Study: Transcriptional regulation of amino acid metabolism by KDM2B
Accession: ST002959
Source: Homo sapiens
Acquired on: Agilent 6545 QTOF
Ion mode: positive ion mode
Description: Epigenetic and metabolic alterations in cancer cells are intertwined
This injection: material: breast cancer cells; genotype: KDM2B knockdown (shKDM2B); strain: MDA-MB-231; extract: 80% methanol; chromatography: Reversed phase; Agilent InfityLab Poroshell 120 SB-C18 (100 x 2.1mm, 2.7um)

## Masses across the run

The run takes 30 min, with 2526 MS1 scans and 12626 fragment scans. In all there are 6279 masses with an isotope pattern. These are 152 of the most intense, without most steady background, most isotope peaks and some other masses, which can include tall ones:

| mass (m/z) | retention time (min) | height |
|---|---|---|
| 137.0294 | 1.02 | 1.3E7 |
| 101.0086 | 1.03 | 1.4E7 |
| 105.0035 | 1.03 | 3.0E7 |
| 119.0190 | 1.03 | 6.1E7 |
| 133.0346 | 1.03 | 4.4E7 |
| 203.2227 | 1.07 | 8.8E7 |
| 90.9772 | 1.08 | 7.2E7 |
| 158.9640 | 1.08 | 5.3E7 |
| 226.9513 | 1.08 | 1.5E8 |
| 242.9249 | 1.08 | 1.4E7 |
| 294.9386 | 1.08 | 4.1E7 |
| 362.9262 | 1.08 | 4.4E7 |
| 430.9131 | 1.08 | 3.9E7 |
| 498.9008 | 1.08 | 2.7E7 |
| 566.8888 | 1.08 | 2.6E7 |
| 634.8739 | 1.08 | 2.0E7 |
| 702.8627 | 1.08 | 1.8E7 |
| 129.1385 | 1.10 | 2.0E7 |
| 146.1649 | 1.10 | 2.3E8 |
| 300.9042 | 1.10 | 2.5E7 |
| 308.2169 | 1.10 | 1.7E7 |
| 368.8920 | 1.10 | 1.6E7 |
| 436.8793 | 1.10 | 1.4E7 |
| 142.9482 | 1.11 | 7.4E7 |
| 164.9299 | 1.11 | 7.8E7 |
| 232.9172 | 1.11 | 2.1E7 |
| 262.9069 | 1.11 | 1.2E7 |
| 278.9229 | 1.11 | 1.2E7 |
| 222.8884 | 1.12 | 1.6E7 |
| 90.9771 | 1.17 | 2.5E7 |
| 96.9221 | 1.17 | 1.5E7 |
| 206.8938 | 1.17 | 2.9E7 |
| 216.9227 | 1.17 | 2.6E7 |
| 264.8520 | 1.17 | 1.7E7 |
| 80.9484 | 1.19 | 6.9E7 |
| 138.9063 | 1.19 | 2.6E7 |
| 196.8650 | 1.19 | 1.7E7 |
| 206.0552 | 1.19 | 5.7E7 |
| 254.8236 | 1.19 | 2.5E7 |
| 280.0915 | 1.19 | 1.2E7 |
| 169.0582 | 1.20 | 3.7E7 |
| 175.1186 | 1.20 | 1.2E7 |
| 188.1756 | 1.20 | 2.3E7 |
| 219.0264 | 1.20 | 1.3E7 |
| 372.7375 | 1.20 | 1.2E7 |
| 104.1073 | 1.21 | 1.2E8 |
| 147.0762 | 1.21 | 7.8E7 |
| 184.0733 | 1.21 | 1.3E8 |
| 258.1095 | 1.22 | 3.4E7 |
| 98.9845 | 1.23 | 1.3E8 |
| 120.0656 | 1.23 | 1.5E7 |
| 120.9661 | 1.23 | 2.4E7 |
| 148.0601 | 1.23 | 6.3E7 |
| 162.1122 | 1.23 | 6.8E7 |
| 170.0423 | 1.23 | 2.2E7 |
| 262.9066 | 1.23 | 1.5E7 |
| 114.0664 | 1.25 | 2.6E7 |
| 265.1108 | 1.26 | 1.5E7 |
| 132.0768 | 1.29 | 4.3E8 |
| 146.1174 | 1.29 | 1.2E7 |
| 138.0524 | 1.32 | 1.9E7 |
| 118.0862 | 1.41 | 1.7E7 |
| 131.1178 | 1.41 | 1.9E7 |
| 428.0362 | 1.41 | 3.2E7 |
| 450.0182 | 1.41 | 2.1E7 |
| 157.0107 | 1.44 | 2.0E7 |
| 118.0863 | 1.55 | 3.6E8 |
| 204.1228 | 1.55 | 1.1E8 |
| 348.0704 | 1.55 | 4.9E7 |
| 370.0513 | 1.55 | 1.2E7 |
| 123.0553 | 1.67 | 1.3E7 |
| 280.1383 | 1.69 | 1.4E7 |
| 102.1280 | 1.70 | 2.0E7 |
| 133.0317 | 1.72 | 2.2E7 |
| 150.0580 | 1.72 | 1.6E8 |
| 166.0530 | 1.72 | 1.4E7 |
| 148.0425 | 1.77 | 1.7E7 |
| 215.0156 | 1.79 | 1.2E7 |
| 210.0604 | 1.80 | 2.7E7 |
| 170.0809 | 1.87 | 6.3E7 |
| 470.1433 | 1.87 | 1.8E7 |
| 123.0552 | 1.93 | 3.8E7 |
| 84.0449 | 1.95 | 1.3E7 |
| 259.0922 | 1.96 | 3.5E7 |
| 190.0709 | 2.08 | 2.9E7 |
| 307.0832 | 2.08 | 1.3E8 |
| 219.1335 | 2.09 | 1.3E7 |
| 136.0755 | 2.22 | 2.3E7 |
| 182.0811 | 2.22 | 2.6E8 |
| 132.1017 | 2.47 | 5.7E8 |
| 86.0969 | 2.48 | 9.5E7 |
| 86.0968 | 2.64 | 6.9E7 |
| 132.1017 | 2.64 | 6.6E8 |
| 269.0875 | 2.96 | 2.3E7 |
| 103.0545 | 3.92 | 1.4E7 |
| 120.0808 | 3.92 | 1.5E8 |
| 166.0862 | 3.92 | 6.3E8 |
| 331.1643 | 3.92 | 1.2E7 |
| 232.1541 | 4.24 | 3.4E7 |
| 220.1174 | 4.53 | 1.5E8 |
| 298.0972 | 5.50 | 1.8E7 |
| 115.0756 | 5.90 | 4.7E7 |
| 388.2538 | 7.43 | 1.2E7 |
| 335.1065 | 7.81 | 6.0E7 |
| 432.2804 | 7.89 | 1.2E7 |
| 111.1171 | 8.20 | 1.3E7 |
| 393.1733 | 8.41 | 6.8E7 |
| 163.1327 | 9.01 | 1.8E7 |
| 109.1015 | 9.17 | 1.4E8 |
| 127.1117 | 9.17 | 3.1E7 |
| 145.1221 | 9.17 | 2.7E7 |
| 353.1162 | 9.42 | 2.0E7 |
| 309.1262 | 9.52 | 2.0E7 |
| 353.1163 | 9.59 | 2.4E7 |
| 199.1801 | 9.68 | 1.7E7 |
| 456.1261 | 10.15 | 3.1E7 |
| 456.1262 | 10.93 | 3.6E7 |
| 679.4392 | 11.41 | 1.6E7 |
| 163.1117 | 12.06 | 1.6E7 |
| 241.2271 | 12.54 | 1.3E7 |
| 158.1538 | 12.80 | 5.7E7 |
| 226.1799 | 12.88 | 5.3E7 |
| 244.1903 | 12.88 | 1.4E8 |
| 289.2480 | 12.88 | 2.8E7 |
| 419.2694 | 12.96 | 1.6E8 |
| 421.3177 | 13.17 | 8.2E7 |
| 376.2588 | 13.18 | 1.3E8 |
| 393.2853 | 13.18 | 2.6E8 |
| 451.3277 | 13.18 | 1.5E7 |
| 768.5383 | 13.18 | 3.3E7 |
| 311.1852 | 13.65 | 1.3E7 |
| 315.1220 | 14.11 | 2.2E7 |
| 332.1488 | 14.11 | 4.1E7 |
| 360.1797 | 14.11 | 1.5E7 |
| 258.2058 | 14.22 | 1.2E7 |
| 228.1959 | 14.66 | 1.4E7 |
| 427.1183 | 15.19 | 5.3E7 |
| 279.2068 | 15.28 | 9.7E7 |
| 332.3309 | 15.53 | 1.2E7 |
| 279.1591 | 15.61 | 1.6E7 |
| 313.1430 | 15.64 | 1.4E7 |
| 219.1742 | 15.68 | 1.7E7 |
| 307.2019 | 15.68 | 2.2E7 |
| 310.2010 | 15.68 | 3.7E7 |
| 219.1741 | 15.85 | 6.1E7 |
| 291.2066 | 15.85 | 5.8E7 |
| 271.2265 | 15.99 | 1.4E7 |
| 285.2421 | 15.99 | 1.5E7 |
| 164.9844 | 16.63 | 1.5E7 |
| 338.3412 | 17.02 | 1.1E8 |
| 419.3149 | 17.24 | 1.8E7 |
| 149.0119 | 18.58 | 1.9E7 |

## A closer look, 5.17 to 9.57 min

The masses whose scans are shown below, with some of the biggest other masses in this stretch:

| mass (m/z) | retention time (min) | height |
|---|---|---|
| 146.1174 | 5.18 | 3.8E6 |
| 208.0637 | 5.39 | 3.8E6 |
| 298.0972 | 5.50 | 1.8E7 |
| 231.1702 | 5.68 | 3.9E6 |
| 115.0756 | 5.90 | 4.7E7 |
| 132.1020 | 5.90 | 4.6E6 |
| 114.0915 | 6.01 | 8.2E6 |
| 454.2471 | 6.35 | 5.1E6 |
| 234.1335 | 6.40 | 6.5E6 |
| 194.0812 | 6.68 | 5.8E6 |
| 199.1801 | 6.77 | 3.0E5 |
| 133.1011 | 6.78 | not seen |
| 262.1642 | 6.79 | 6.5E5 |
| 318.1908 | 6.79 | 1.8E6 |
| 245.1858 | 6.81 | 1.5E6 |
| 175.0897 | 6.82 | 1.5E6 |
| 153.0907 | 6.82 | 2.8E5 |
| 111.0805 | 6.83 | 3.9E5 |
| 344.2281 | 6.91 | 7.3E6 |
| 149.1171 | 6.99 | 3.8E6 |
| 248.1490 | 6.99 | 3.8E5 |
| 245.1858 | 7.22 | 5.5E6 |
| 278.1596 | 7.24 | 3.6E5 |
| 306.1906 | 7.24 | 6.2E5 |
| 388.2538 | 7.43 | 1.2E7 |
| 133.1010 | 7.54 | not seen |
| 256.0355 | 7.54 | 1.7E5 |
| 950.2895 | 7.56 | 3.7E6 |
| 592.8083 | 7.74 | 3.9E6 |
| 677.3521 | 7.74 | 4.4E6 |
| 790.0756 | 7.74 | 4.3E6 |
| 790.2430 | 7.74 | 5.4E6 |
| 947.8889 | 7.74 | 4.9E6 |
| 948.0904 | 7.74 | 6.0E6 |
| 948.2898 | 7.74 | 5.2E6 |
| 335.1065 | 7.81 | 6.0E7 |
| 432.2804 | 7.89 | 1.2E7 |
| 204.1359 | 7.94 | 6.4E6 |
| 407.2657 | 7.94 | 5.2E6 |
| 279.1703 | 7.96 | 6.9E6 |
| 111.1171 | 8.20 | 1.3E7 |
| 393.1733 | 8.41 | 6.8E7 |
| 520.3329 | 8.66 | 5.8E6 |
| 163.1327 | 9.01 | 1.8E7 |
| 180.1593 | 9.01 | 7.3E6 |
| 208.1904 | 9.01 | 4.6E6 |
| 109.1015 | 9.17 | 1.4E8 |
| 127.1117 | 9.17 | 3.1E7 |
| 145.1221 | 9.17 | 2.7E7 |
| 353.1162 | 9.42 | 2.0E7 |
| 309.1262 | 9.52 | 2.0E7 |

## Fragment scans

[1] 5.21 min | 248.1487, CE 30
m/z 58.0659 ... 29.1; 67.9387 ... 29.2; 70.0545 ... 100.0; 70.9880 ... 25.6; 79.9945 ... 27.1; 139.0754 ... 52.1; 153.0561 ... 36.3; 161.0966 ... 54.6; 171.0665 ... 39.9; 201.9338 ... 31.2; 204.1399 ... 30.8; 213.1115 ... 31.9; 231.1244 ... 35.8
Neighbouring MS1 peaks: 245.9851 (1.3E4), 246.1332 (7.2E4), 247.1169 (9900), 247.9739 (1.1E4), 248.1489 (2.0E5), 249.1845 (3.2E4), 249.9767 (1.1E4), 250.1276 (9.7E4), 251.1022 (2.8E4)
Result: Best ion formula, uncertain: C11H22NO5+. This scan alone may not settle the call.

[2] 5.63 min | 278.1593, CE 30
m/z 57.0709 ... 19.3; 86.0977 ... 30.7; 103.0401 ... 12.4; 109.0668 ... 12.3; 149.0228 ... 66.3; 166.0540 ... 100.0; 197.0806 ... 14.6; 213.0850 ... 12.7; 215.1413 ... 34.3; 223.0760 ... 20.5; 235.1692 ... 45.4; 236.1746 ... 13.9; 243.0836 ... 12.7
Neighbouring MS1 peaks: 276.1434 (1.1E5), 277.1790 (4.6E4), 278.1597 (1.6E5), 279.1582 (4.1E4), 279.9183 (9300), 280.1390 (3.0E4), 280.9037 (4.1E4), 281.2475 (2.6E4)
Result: Best ion formula, uncertain: C12H24NO6+. This ion alone may not settle the call. Much of the strong signal is not assigned to this ion.

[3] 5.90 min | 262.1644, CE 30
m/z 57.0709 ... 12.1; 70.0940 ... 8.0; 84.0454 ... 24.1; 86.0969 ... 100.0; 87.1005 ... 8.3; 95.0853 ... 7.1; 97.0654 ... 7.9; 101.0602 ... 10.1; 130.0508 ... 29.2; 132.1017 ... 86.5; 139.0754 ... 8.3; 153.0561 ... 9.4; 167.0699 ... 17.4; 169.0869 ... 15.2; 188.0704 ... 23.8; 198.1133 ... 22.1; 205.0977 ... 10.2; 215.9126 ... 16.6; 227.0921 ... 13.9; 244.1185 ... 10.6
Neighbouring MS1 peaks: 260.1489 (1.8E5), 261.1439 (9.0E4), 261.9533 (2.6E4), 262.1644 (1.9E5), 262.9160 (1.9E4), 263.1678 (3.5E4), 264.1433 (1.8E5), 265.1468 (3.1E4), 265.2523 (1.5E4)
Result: Likely formula C12H23NO5 ([M+H]+, ion C12H24NO5+). (p = 0.94). Class: Carboxylic acids and derivatives.
Fragment ions:
  m/z 57.0709 C4H9+
  m/z 84.0454 C4H6NO+ loss of C8H18O4
  m/z 86.0969 C5H12N+ loss of C7H12O5
  m/z 95.0853 C7H11+ loss of C5H13NO5
  m/z 97.0654 C6H9O+ loss of C6H15NO4
  m/z 101.0602 C5H9O2+ loss of C7H15NO3
  m/z 130.0508 C5H8NO3+ loss of C7H16O2
  m/z 132.1017 C6H14NO2+ loss of C6H10O3
  m/z 139.0754 C8H11O2+
  m/z 169.0869 C9H13O3+
  m/z 198.1133 C10H16NO3+
Chance of each structure for C12H23NO5 [M+H]+:
  CC(C)CC(NC(=O)C(O)C(C)(C)CO)C(=O)O 13%
  CCC(C)C(NC(=O)C(O)C(C)(C)CO)C(=O)O (in silico) 4%
  something else 83%

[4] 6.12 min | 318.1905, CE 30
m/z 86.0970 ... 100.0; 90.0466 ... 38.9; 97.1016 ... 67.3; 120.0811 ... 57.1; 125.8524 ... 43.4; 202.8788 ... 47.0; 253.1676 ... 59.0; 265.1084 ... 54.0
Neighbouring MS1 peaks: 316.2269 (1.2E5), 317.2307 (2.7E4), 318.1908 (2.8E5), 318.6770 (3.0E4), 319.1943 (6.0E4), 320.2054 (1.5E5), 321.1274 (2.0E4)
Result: The ion is C15H28NO6+. This scan alone may not settle the call. (p = 0.91).
Fragment ions:
  m/z 86.0970 C5H12N+
  m/z 90.0466 C7H6+•
  m/z 97.1016 C7H13+
  m/z 120.0811 C8H10N+
  m/z 253.1676 C14H23NO3+•

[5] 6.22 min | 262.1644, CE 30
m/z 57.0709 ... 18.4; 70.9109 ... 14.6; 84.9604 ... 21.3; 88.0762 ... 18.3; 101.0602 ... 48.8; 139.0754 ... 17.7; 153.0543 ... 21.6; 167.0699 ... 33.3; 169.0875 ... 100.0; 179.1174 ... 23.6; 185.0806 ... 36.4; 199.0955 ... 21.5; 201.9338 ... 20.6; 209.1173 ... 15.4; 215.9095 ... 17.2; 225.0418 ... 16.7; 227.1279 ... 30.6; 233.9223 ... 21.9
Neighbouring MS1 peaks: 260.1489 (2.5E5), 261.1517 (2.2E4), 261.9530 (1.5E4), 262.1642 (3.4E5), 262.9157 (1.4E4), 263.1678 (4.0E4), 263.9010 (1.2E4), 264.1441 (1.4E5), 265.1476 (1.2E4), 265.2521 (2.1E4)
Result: Likely formula C12H20O5 ([M+NH4]+, ion C12H24NO5+). (p = 0.86).
Fragment ions:
  m/z 57.0709 C4H9+
  m/z 101.0602 C5H9O2+ loss of C7H15NO3
  m/z 139.0754 C8H11O2+
  m/z 169.0875 C9H13O3+
  m/z 185.0806 C9H13O4+
  m/z 209.1173 C12H17O3+ loss of 2 H2O + NH3
  m/z 227.1279 C12H19O4+ loss of H2O + NH3

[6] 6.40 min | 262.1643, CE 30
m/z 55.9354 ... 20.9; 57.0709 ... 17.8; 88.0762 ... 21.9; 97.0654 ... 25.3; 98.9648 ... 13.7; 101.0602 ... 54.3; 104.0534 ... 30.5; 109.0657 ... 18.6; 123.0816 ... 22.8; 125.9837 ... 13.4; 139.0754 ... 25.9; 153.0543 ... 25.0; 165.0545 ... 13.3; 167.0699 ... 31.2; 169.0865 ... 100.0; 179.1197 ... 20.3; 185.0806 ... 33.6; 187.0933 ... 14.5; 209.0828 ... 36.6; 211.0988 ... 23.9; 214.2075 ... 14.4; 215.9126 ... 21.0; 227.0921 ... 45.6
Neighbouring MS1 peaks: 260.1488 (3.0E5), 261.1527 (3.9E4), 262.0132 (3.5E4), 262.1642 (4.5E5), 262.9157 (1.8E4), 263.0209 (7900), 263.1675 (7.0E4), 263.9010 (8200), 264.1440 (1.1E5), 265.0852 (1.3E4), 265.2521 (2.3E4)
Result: The ion is C12H24NO5+.

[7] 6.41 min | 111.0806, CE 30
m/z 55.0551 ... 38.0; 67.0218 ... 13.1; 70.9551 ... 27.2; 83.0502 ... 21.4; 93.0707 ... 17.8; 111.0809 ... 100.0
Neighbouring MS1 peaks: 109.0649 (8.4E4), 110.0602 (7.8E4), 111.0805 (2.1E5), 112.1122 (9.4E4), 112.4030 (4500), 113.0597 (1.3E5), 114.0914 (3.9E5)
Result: Best ion formula, uncertain: C7H11O+. (p = 0.83).
Fragment ions:
  m/z 55.0551 C4H7+ loss of C3H4O
  m/z 83.0502 C5H7O+ loss of C2H4
  m/z 93.0707 C7H9+ loss of H2O
  m/z 111.0809 C7H11O+ precursor
Chance of each structure for C7H10O [M+H]+:
  hepta-1,2,6-trien-4-ol, C=C=CC(O)CC=C 8%
  4-methylhexa-1,4-dien-3-one, C=CC(=O)C(C)=CC 4%
  hepta-1,4-dien-3-one, C=CC(=O)C=CCC 3%
  something else 85%

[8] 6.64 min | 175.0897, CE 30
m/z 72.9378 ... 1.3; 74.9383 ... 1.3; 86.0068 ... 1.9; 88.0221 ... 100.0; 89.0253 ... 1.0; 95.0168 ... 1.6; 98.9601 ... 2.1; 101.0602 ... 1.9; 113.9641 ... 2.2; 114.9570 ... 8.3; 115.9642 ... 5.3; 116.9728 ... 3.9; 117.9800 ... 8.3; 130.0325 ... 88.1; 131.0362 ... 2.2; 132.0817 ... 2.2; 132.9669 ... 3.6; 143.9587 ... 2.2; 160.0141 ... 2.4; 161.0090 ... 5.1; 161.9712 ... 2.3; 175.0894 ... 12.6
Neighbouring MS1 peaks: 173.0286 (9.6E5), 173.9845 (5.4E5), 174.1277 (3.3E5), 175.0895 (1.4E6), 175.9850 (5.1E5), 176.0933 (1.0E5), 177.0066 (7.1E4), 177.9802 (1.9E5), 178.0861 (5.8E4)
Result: Likely formula C7H14N2OS ([M+H]+, ion C7H15N2OS+). (p = 0.89).
Fragment ions:
  m/z 88.0221 C3H6NS+ loss of C4H9NO
  m/z 130.0325 C5H8NOS+ loss of C2H7N
  m/z 175.0894 C7H15N2OS+ precursor
Chance of each structure for C7H14N2OS [M+H]+:
  N,N-dimethylmorpholine-4-carbothioamide, CN(C)C(=S)N1CCOCC1 37%
  something else 63%

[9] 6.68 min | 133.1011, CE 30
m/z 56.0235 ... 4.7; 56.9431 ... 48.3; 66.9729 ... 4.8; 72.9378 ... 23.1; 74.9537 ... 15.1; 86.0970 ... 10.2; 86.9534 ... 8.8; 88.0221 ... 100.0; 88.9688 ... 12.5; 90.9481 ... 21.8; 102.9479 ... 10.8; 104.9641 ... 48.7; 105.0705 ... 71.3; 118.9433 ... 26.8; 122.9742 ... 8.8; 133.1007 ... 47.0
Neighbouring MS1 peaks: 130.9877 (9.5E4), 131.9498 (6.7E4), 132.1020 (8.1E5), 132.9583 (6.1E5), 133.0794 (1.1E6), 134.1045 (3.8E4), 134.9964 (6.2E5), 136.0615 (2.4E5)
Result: Losses from the precursor: C2H4 to 105.0705. Small ions: 105.0705 C8H9+.

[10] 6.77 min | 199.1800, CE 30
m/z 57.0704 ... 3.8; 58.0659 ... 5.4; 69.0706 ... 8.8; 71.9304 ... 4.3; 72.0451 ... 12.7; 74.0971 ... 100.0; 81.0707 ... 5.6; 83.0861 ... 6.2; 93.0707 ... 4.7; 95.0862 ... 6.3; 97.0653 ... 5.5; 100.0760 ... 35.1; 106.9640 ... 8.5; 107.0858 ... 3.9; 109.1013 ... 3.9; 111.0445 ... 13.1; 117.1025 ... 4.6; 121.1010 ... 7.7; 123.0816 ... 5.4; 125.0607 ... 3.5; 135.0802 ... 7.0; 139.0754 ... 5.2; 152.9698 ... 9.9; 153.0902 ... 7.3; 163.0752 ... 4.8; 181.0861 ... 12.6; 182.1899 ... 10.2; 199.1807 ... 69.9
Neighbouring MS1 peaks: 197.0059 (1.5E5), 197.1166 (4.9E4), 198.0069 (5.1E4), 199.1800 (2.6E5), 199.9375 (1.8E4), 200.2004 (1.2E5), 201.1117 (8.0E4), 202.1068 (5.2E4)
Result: Likely formula C11H22N2O ([M+H]+, ion C11H23N2O+). (p = 0.89). Class: Organic carbonic acids and derivatives.
Fragment ions:
  m/z 58.0659 C3H8N+ loss of C8H15NO
  m/z 69.0706 C5H9+ loss of C6H14N2O
  m/z 72.0451 C3H6NO+ loss of C8H17N
  m/z 74.0971 C4H12N+ loss of C7H11NO
  m/z 81.0707 C6H9+ loss of C5H14N2O
  m/z 83.0861 C6H11+ loss of C5H12N2O
  m/z 93.0707 C7H9+
  m/z 95.0862 C7H11+ loss of C4H12N2O
  m/z 97.0653 C6H9O+ loss of C5H14N2
  m/z 100.0760 C5H10NO+ loss of C6H13N
  m/z 117.1025 C5H13N2O+ loss of C6H10
  m/z 121.1010 C9H13+
  m/z 199.1807 C11H23N2O+ precursor
Chance of each structure for C11H22N2O [M+H]+:
  3-cyclohexyl-1,1-diethylurea, CCN(CC)C(=O)NC1CCCCC1 42%
  3-(cyclopentylmethyl)-1,1-diethylurea, CCN(CC)C(=O)NCC1CCCC1 6%
  something else 52%

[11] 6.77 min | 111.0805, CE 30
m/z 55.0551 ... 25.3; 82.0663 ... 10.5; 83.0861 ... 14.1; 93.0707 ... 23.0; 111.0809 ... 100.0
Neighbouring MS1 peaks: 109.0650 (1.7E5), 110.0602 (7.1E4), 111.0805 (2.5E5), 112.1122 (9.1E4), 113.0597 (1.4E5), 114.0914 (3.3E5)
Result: Likely formula C7H10O ([M+H]+, ion C7H11O+). (p = 0.87).
Fragment ions:
  m/z 55.0551 C4H7+ loss of C3H4O
  m/z 83.0861 C6H11+ loss of CO
  m/z 93.0707 C7H9+ loss of H2O
  m/z 111.0809 C7H11O+ precursor

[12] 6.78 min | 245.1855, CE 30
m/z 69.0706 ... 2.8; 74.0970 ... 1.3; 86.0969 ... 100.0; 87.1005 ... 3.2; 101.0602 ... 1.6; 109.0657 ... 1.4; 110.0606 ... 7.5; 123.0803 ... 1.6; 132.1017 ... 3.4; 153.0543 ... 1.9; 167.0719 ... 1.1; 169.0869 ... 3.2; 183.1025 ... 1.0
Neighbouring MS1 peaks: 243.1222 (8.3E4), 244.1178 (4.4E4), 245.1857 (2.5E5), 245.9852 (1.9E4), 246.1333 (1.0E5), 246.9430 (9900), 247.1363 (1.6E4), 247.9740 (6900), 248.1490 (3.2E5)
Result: Likely formula C12H24N2O3 ([M+H]+, ion C12H25N2O3+). (p = 0.98). Class: Carboxylic acids and derivatives.
Fragment ions:
  m/z 86.0969 C5H12N+ loss of C7H13NO3
  m/z 110.0606 C6H8NO+
Chance of each structure for C12H24N2O3 [M+H]+:
  Isoleucylisoleucine, CCC(C)C(N)C(=O)NC(C(=O)O)C(C)CC 6%
  Leucylleucine, CC(C)CC(N)C(=O)NC(CC(C)C)C(=O)O 5%
  H-Leu-Ile-OH, CCC(C)C(NC(=O)C(N)CC(C)C)C(=O)O 5%
  H-Ile-Leu-OH, CCC(C)C(N)C(=O)NC(CC(C)C)C(=O)O 4%
  something else 80%

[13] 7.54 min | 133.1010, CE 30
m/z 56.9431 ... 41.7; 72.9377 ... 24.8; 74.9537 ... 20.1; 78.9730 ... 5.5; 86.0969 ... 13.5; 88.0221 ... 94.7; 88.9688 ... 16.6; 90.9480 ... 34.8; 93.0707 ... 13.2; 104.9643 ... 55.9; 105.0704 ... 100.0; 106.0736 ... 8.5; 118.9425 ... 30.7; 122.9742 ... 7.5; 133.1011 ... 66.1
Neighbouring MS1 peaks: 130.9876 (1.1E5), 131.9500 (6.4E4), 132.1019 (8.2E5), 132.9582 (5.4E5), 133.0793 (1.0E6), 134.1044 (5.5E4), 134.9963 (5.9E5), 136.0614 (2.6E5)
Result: Losses from the precursor: C2H4 to 105.0704. Small ions: 105.0704 C8H9+, 93.0707 C7H9+.

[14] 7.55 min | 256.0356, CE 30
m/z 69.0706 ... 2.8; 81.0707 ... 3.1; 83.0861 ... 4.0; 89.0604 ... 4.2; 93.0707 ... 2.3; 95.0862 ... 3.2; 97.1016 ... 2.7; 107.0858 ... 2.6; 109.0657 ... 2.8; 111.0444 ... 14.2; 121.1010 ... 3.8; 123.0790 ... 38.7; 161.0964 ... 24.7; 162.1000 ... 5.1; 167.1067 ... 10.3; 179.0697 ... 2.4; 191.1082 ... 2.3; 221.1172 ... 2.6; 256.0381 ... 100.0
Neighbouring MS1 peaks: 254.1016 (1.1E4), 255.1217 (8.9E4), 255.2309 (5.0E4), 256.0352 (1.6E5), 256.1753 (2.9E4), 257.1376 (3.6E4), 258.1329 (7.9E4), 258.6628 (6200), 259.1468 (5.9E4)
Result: Small ions: 111.0444 C6H7O2+, 107.0858 C8H11+.

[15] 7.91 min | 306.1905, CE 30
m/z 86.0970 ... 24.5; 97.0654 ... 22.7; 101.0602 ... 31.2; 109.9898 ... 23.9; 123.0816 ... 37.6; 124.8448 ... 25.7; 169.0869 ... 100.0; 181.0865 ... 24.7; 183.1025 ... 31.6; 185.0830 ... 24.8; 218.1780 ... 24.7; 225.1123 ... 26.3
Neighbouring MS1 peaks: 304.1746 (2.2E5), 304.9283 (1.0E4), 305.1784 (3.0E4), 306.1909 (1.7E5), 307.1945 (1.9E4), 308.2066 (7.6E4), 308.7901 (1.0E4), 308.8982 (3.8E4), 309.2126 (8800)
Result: Best ion formula, uncertain: C14H28NO6+. This scan alone may not settle the call. Much of the strong signal is not assigned to this ion.

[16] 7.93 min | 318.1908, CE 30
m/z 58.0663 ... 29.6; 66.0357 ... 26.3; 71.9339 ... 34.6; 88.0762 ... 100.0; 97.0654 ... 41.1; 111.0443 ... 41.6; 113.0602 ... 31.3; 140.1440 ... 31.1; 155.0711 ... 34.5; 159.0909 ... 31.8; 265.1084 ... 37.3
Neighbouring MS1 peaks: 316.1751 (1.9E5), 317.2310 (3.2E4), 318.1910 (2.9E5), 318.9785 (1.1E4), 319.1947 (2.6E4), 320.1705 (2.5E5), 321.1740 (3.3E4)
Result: Best ion formula, uncertain: C15H28NO6+. This scan alone may not settle the call. (p = 0.78).
Fragment ions:
  m/z 58.0663 C3H8N+
  m/z 88.0762 C4H10NO+
  m/z 97.0654 C6H9O+
  m/z 111.0443 C6H7O2+
  m/z 113.0602 C6H9O2+
  m/z 140.1440 C9H18N+ loss of C6H10O6
  m/z 155.0711 C8H11O3+ loss of C7H17NO3

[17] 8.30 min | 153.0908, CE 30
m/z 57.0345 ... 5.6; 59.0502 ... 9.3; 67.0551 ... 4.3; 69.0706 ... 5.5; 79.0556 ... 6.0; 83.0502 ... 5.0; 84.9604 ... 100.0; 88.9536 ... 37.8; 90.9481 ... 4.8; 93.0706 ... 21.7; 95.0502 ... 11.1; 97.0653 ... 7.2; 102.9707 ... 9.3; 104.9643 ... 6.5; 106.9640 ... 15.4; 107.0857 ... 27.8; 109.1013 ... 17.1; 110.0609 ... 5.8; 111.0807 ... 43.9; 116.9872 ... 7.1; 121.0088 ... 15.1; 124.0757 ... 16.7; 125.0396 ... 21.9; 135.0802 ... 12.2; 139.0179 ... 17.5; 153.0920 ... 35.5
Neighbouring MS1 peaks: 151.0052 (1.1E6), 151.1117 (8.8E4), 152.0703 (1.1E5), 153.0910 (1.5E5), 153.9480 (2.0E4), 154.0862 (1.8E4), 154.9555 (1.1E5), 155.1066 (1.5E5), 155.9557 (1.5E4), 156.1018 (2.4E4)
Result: Likely formula C9H12O2 ([M+H]+, ion C9H13O2+).

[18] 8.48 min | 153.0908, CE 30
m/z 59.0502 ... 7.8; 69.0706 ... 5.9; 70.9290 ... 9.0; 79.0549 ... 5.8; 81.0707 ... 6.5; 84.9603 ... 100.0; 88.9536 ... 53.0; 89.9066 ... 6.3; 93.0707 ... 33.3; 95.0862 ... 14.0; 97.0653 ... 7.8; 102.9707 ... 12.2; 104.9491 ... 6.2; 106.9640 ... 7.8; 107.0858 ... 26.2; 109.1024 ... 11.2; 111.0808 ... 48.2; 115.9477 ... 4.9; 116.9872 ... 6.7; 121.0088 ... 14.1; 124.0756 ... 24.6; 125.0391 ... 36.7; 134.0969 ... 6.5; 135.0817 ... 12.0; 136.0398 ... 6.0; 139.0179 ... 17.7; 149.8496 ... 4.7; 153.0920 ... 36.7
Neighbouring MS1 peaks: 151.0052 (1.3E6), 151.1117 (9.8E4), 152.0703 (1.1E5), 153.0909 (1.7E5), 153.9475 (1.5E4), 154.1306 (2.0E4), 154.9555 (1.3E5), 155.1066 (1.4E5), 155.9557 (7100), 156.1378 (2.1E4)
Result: Likely formula C9H12O2 ([M+H]+, ion C9H13O2+). Much of the strong signal is not assigned to this ion.

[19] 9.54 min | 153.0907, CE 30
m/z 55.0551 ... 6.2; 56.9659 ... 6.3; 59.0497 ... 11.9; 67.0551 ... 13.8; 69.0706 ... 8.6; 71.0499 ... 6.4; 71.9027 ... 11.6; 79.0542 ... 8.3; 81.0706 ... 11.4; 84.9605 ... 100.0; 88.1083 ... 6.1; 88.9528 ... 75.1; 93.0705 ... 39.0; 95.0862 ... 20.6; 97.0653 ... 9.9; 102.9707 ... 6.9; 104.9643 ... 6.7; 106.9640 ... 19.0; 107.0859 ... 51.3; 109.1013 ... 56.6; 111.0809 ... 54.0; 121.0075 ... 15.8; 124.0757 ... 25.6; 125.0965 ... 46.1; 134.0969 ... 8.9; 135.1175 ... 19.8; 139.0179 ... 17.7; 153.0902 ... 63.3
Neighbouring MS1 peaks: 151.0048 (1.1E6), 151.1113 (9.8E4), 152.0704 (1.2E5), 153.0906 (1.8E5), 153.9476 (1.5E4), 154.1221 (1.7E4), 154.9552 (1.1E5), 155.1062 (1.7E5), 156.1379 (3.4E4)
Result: Likely formula C9H12O2 ([M+H]+, ion C9H13O2+). (p = 0.71).
Fragment ions:
  m/z 55.0551 C4H7+ loss of C5H6O2
  m/z 59.0497 C3H7O+ loss of C6H6O
  m/z 67.0551 C5H7+ loss of C4H6O2
  m/z 69.0706 C5H9+ loss of C4H4O2
  m/z 71.0499 C4H7O+ loss of C5H6O
  m/z 79.0542 C6H7+ loss of C3H6O2
  m/z 81.0706 C6H9+ loss of C3H4O2
  m/z 93.0705 C7H9+ loss of C2H4O2
  m/z 95.0862 C7H11+ loss of C2H2O2
  m/z 97.0653 C6H9O+ loss of C3H4O
  m/z 107.0859 C8H11+ loss of CH2O2
  m/z 109.1013 C8H13+ loss of CO2
  m/z 111.0809 C7H11O+ loss of C2H2O
  m/z 125.0965 C8H13O+ loss of CO
  m/z 153.0902 C9H13O2+ precursor
Chance of each structure for C9H12O2 [M+H]+:
  [(2Z,4Z)-hepta-2,4,6-trienyl] acetate, C=CC=CC=CCOC(C)=O 5%
  2-bicyclo[2.2.1]hept-5-enyl acetate, CC(=O)OC1CC2C=CC1C2 5%
  something else 90%

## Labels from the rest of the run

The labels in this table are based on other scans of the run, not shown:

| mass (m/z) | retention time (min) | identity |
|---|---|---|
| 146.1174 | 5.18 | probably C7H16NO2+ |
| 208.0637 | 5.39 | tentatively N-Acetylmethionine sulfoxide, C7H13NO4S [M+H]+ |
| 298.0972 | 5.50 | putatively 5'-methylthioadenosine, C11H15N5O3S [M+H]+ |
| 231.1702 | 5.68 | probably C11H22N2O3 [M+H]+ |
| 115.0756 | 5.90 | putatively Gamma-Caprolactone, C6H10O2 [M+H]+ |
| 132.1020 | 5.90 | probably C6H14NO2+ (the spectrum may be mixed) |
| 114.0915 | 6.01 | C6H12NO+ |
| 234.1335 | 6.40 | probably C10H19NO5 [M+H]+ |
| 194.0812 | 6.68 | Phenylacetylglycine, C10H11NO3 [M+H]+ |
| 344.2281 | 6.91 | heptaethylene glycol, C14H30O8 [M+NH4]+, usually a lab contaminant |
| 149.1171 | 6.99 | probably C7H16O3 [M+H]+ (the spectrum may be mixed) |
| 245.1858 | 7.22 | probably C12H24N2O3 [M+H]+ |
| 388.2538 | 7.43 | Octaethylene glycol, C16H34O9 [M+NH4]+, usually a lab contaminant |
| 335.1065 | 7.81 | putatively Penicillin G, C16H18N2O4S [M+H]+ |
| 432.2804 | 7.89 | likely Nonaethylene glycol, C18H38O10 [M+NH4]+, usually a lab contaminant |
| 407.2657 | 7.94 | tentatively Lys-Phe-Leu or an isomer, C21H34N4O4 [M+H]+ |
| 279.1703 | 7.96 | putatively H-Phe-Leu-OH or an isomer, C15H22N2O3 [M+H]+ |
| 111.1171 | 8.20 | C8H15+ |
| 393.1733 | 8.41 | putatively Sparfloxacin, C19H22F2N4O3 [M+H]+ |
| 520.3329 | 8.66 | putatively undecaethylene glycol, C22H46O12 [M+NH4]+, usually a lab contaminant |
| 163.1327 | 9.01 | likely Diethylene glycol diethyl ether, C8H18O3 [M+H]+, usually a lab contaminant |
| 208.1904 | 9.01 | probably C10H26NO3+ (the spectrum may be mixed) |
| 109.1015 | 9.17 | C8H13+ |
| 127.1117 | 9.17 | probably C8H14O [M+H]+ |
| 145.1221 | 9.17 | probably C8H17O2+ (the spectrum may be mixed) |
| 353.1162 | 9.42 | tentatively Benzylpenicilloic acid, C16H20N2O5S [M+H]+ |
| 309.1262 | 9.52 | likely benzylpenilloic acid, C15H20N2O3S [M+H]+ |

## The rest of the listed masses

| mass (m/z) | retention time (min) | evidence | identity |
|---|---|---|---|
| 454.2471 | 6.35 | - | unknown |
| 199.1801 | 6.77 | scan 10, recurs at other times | probably C11H22N2O [M+H]+ (perhaps background, or a peak's tail) |
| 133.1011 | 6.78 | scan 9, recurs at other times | unknown (perhaps background, or a peak's tail) |
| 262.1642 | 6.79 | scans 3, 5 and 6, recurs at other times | probably C12H23NO5 [M+H]+ (perhaps background, or a peak's tail) |
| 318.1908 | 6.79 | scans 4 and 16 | probably C15H28NO6+ |
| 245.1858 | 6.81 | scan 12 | probably C12H24N2O3 [M+H]+ |
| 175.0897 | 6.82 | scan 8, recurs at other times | probably C7H14N2OS [M+H]+ (perhaps background, or a peak's tail) |
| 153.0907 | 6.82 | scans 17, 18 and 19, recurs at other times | probably C9H12O2 [M+H]+ (perhaps background, or a peak's tail) |
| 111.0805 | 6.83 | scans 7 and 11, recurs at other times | probably C7H10O [M+H]+ (perhaps background, or a peak's tail) |
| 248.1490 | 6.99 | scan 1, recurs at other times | tentatively C11H22NO5+ (perhaps background, or a peak's tail) |
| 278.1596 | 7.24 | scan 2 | tentatively C12H24NO6+ (the spectrum may be mixed) |
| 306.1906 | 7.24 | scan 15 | tentatively C14H28NO6+ (the spectrum may be mixed) |
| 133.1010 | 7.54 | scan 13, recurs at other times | unknown (perhaps background, or a peak's tail) |
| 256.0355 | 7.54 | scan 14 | unknown |
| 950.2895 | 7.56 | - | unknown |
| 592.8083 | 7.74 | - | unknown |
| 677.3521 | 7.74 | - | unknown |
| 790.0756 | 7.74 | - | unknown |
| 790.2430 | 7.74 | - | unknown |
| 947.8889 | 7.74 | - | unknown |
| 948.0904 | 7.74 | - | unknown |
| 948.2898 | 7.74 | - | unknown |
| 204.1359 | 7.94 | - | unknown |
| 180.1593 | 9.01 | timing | probably [M+NH4]+ of the molecule that gives 163.1327 (likely Diethylene glycol diethyl ether), usually a lab contaminant |

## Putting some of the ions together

- At 9.01 min, 2 masses probably come from one molecule, likely Diethylene glycol diethyl ether (C8H18O3), usually a lab contaminant: 163.1327 [M+H]+ and 180.1593 [M+NH4]+.